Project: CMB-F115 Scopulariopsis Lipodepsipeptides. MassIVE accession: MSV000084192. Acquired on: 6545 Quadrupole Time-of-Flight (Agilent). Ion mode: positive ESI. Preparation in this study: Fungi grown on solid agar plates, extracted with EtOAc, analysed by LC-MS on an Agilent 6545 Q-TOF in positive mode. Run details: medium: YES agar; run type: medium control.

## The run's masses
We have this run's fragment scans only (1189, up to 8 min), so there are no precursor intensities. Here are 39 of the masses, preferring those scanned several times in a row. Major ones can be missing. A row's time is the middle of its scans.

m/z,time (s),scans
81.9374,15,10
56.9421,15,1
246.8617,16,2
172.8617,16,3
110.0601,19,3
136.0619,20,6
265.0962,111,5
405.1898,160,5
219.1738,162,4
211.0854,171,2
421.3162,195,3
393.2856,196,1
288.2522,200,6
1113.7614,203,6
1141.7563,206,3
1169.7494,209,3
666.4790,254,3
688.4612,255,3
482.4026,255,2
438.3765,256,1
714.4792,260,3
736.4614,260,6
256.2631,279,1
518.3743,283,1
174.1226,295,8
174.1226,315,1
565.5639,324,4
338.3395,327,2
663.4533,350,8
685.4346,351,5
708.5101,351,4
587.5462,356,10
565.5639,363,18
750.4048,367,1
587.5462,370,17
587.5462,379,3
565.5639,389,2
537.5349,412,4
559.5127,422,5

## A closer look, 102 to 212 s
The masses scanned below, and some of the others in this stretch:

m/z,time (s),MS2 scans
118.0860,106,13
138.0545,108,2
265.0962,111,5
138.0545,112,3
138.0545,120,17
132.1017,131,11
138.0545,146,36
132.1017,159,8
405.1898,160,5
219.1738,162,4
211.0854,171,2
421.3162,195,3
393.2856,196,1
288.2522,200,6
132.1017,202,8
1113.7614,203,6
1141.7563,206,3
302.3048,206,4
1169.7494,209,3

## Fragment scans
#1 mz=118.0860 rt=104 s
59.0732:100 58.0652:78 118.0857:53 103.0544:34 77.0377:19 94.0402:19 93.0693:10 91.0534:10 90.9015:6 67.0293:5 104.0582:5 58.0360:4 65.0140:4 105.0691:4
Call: Ion formula C5H12NO2+; adduct and structure open.
Assigned peaks: 118.0857: C5H12NO2+ (precursor); 58.0652: C3H8N+

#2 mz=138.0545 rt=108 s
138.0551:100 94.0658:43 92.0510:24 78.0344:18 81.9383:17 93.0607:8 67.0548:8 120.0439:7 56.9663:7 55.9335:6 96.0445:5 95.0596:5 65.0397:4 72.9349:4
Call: Ion formula C7H8NO2+; adduct and structure open.
Assigned peaks: 138.0551: C7H8NO2+ (precursor); 120.0439: C7H6NO+; 96.0445: C5H6NO+; 94.0658: C6H8N+; 78.0344: C5H4N+; 67.0548: C5H7+; 65.0397: C5H5+

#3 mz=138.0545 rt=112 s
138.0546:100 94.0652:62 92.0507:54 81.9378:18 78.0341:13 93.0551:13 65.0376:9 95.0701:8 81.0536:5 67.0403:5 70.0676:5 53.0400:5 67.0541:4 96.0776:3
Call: Level 3: C7H7NO2 | [M+H]+ | Trigonelline or isomer | C[n+]1cccc(C(=O)[O-])c1.
Assigned peaks: 138.0546: C7H8NO2+ (precursor); 94.0652: C6H8N+; 92.0507: C6H6N+; 78.0341: C5H4N+; 67.0541: C5H7+; 65.0376: C5H5+; 53.0400: C4H5+

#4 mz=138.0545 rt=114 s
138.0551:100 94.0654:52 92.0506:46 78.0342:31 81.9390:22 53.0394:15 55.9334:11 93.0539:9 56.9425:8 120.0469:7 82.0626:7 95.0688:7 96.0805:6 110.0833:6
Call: Ion formula C7H8NO2+; adduct and structure open.
Assigned peaks: 138.0551: C7H8NO2+ (precursor); 94.0654: C6H8N+; 92.0506: C6H6N+; 78.0342: C5H4N+; 53.0394: C4H5+

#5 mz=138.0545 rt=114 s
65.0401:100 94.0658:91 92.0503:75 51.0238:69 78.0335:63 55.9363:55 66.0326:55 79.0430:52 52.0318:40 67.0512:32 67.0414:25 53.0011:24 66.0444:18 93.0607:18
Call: Ion formula C7H8NO2+; adduct and structure open. Class: Pyridines and derivatives.
Assigned peaks: 94.0658: C6H8N+; 92.0503: C6H6N+; 78.0335: C5H4N+; 66.0326: C4H4N+; 65.0401: C5H5+; 53.0011: C3HO+; 51.0238: C4H3+

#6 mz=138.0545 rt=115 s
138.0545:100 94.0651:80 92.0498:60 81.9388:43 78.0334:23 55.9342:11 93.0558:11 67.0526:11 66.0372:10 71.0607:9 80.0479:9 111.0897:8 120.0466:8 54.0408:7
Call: Ion formula C7H8NO2+; adduct and structure open.
Assigned peaks: 138.0545: C7H8NO2+ (precursor); 94.0651: C6H8N+; 92.0498: C6H6N+; 80.0479: C5H6N+; 78.0334: C5H4N+; 67.0526: C5H7+

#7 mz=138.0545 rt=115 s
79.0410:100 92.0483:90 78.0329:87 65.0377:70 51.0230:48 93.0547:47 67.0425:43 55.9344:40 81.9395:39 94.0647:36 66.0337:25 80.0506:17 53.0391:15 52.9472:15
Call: Ion formula C7H8NO2+; adduct and structure open.
Assigned peaks: 94.0647: C6H8N+; 92.0483: C6H6N+; 80.0506: C5H6N+; 78.0329: C5H4N+; 66.0337: C4H4N+; 65.0377: C5H5+; 53.0391: C4H5+; 51.0230: C4H3+

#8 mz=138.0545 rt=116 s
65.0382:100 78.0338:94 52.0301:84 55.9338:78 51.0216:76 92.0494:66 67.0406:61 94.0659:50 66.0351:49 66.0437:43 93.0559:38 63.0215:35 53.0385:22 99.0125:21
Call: Ion formula C7H8NO2+; adduct and structure open.
Assigned peaks: 94.0659: C6H8N+; 92.0494: C6H6N+; 78.0338: C5H4N+; 66.0351: C4H4N+; 65.0382: C5H5+; 63.0215: C5H3+; 53.0385: C4H5+; 51.0216: C4H3+

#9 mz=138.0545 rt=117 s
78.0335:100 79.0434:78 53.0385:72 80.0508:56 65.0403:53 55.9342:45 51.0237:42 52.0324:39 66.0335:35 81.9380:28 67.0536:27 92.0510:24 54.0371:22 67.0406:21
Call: Ion formula C7H8NO2+; adduct and structure open.
Assigned peaks: 92.0510: C6H6N+; 80.0508: C5H6N+; 78.0335: C5H4N+; 67.0536: C5H7+; 66.0335: C4H4N+; 53.0385: C4H5+; 51.0237: C4H3+

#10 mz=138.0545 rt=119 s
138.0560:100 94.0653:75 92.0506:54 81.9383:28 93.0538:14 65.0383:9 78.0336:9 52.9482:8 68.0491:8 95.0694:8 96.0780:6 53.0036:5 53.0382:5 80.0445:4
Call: Ion formula C7H8NO2+; adduct and structure open.
Assigned peaks: 138.0560: C7H8NO2+ (precursor); 94.0653: C6H8N+; 92.0506: C6H6N+; 78.0336: C5H4N+; 68.0491: C4H6N+; 65.0383: C5H5+; 53.0382: C4H5+; 53.0036: C3HO+

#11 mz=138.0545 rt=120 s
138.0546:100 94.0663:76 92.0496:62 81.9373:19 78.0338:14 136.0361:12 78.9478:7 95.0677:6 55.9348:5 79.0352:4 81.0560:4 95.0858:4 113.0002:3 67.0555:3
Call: Ion formula C7H8NO2+; adduct and structure open.
Assigned peaks: 138.0546: C7H8NO2+ (precursor); 94.0663: C6H8N+; 92.0496: C6H6N+; 78.0338: C5H4N+; 67.0555: C5H7+

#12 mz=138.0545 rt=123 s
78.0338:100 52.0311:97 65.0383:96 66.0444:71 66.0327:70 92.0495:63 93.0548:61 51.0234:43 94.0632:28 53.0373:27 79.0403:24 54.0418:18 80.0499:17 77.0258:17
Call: Ion formula C7H8NO2+; adduct and structure open. Class: Pyridines and derivatives.
Assigned peaks: 92.0495: C6H6N+; 80.0499: C5H6N+; 78.0338: C5H4N+; 66.0327: C4H4N+; 65.0383: C5H5+; 51.0234: C4H3+

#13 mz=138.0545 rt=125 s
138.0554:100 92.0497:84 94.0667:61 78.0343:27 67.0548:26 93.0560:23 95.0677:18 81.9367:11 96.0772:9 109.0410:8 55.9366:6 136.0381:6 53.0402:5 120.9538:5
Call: Ion formula C7H8NO2+; adduct and structure open.
Assigned peaks: 138.0554: C7H8NO2+ (precursor); 92.0497: C6H6N+; 78.0343: C5H4N+; 67.0548: C5H7+

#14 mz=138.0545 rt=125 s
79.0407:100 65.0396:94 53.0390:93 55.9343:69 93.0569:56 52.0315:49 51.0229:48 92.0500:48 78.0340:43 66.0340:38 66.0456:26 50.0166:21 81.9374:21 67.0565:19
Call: Ion formula C7H8NO2+; adduct and structure open.
Assigned peaks: 92.0500: C6H6N+; 78.0340: C5H4N+; 66.0340: C4H4N+; 65.0396: C5H5+; 53.0390: C4H5+; 51.0229: C4H3+

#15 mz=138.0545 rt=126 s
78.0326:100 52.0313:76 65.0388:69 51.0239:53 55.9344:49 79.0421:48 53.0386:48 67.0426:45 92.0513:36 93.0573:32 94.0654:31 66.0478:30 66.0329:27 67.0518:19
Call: Ion formula C7H8NO2+; adduct and structure open. Class: Pyridines and derivatives.
Assigned peaks: 94.0654: C6H8N+; 78.0326: C5H4N+; 66.0329: C4H4N+; 65.0388: C5H5+; 53.0386: C4H5+; 51.0239: C4H3+

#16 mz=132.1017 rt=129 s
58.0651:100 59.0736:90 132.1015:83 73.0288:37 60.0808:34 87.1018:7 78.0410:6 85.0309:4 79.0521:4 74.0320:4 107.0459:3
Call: Likely Beta-alanine betaine, C[N+](C)(C)CCC(=O)[O-] or a close isomer (C6H13NO2, [M+H]+).
Assigned peaks: 132.1015: C6H14NO2+ (precursor); 73.0288: C3H5O2+; 60.0808: C3H10N+ protonated trimethylamine; 58.0651: C3H8N+ dimethyliminium

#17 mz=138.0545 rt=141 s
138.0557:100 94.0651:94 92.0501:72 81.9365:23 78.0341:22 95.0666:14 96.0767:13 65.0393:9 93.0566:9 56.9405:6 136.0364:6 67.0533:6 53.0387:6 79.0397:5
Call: Ion formula C7H8NO2+; adduct and structure open.
Assigned peaks: 138.0557: C7H8NO2+ (precursor); 94.0651: C6H8N+; 92.0501: C6H6N+; 78.0341: C5H4N+; 67.0533: C5H7+; 65.0393: C5H5+; 53.0387: C4H5+

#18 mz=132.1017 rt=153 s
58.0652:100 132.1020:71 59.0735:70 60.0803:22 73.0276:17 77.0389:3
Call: Likely Beta-alanine betaine, C[N+](C)(C)CCC(=O)[O-] or a close isomer (C6H13NO2, [M+H]+). Class: Organonitrogen compounds.
Assigned peaks: 132.1020: C6H14NO2+ (precursor); 73.0276: C3H5O2+; 60.0803: C3H10N+ protonated trimethylamine; 58.0652: C3H8N+ dimethyliminium

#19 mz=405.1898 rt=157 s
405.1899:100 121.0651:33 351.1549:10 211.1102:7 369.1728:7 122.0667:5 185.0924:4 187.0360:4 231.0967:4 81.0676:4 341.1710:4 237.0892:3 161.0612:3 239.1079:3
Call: Tentative composition C22H29O7+.
Assigned peaks: 405.1899: C22H29O7+ (precursor); 369.1728: C22H25O5+; 341.1710: C21H25O4+; 239.1079: C16H15O2+; 211.1102: C15H15O+; 121.0651: C8H9O+

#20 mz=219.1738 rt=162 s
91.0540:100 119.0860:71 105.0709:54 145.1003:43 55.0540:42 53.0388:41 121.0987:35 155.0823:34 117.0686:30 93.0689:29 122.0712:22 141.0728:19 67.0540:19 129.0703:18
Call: Ion formula C15H23O+; adduct and structure open.
Assigned peaks: 145.1003: C11H13+; 119.0860: C9H11+; 117.0686: C9H9+; 105.0709: C8H9+; 93.0689: C7H9+; 91.0540: C7H7+; 67.0540: C5H7+; 55.0540: C4H7+; 53.0388: C4H5+

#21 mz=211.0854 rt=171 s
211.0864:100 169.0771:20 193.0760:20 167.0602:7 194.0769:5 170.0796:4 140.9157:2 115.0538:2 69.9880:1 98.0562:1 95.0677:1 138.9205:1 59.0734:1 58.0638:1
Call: Likely 1-acetyl beta carboline, CC(=O)c1nccc2c1[nH]c1ccccc12 (C13H10N2O, [M+H]+).
Ranked candidates for C13H10N2O [M+H]+: 0.71 1-acetyl beta carboline, CC(=O)c1nccc2c1[nH]c1ccccc12; 0.05 1-(3H-benzo[e]benzimidazol-2-yl)ethanone, CC(=O)c1nc2c(ccc3ccccc32)[nH]1; 0.24 something else
Assigned peaks: 211.0864: C13H11N2O+ (precursor); 193.0760: C13H9N2+; 169.0771: C11H9N2+; 167.0602: C11H7N2+; 115.0538: C9H7+

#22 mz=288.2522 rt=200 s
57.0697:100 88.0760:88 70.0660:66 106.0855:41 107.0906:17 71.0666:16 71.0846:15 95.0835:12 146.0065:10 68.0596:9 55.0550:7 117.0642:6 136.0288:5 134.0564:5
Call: Ion formula C16H34NO3+; adduct and structure open.
Assigned peaks: 106.0855: C4H12NO2+; 88.0760: C4H10NO+; 71.0846: C5H11+; 70.0660: C4H8N+; 57.0697: C4H9+; 55.0550: C4H7+

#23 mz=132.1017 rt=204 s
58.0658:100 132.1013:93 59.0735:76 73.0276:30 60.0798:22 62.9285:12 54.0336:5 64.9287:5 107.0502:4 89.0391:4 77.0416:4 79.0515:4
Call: Likely Beta-alanine betaine, C[N+](C)(C)CCC(=O)[O-] or a close isomer (C6H13NO2, [M+H]+). Class: Organonitrogen compounds.
Assigned peaks: 132.1013: C6H14NO2+ (precursor); 73.0276: C3H5O2+; 60.0798: C3H10N+ protonated trimethylamine; 58.0658: C3H8N+ dimethyliminium; 54.0336: C3H4N+

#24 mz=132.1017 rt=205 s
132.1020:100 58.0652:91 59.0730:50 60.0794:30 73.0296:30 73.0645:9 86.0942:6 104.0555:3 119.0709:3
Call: Likely Beta-alanine betaine, C[N+](C)(C)CCC(=O)[O-] or a close isomer (C6H13NO2, [M+H]+). Class: Organonitrogen compounds.
Assigned peaks: 132.1020: C6H14NO2+ (precursor); 73.0645: C4H9O+; 73.0296: C3H5O2+; 60.0794: C3H10N+ protonated trimethylamine; 58.0652: C3H8N+ dimethyliminium

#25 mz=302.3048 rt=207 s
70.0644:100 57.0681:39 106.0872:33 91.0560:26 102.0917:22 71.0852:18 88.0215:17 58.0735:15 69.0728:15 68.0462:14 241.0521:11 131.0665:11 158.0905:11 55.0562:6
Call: Ion C18H40NO2+, likely [M+H]+ of C18H39NO2; structure open.
Ranked candidates: 0.16 2,2'-(Tetradecylimino)diethanol, CCCCCCCCCCCCCCN(CCO)CCO as [M+H]+; 0.03 ethyl hexadecanoate, CCCCCCCCCCCCCCCC(=O)OCC as [M+NH4]+; 0.81 something else
Assigned peaks: 106.0872: C4H12NO2+; 102.0917: C5H12NO+; 71.0852: C5H11+; 70.0644: C4H8N+

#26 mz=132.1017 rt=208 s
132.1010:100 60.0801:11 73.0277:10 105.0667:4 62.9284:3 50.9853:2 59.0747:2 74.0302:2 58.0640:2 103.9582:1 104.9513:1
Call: Ion formula C6H14NO2+; adduct and structure open.
Ranked candidates for C6H14NO2 [M]+: 0.48 2-formyloxyethyl(trimethyl)azanium, C[N+](C)(C)CCOC=O; 0.52 something else
Assigned peaks: 132.1010: C6H14NO2+ (precursor); 73.0277: C3H5O2+; 60.0801: C3H10N+; 58.0640: C3H8N+

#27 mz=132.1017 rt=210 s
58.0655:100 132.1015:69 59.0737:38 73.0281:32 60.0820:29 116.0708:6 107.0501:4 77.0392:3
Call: Likely Beta-alanine betaine, C[N+](C)(C)CCC(=O)[O-] or a close isomer (C6H13NO2, [M+H]+).
Assigned peaks: 132.1015: C6H14NO2+ (precursor); 116.0708: C5H10NO2+; 73.0281: C3H5O2+; 60.0820: C3H10N+ protonated trimethylamine; 58.0655: C3H8N+ dimethyliminium

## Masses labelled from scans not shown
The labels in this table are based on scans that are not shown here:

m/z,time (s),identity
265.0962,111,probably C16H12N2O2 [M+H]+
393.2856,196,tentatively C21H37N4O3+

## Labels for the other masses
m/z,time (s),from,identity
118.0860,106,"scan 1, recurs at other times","C5H12NO2+ (perhaps background, or a peak's tail)"
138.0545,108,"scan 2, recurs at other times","C7H8NO2+ (perhaps background, or a peak's tail)"
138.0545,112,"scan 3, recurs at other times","tentatively Trigonelline or an isomer, C7H7NO2 [M+H]+ (perhaps background, or a peak's tail)"
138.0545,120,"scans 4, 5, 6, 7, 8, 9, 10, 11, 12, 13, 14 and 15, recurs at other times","C7H8NO2+ (perhaps background, or a peak's tail)"
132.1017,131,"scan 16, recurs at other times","likely Beta-alanine betaine or an isomer, C6H13NO2 [M+H]+ (perhaps background, or a peak's tail)"
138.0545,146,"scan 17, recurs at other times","C7H8NO2+ (perhaps background, or a peak's tail)"
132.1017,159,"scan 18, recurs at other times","likely Beta-alanine betaine or an isomer, C6H13NO2 [M+H]+ (perhaps background, or a peak's tail)"
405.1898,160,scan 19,tentatively C22H29O7+
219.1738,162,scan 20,C15H23O+
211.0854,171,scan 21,"likely 1-acetyl beta carboline, C13H10N2O [M+H]+"
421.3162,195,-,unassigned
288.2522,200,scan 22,C16H34NO3+
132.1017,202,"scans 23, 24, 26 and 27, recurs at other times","likely Beta-alanine betaine or an isomer, C6H13NO2 [M+H]+ (perhaps background, or a peak's tail)"
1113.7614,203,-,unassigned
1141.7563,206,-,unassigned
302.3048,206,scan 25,probably C18H39NO2 [M+H]+
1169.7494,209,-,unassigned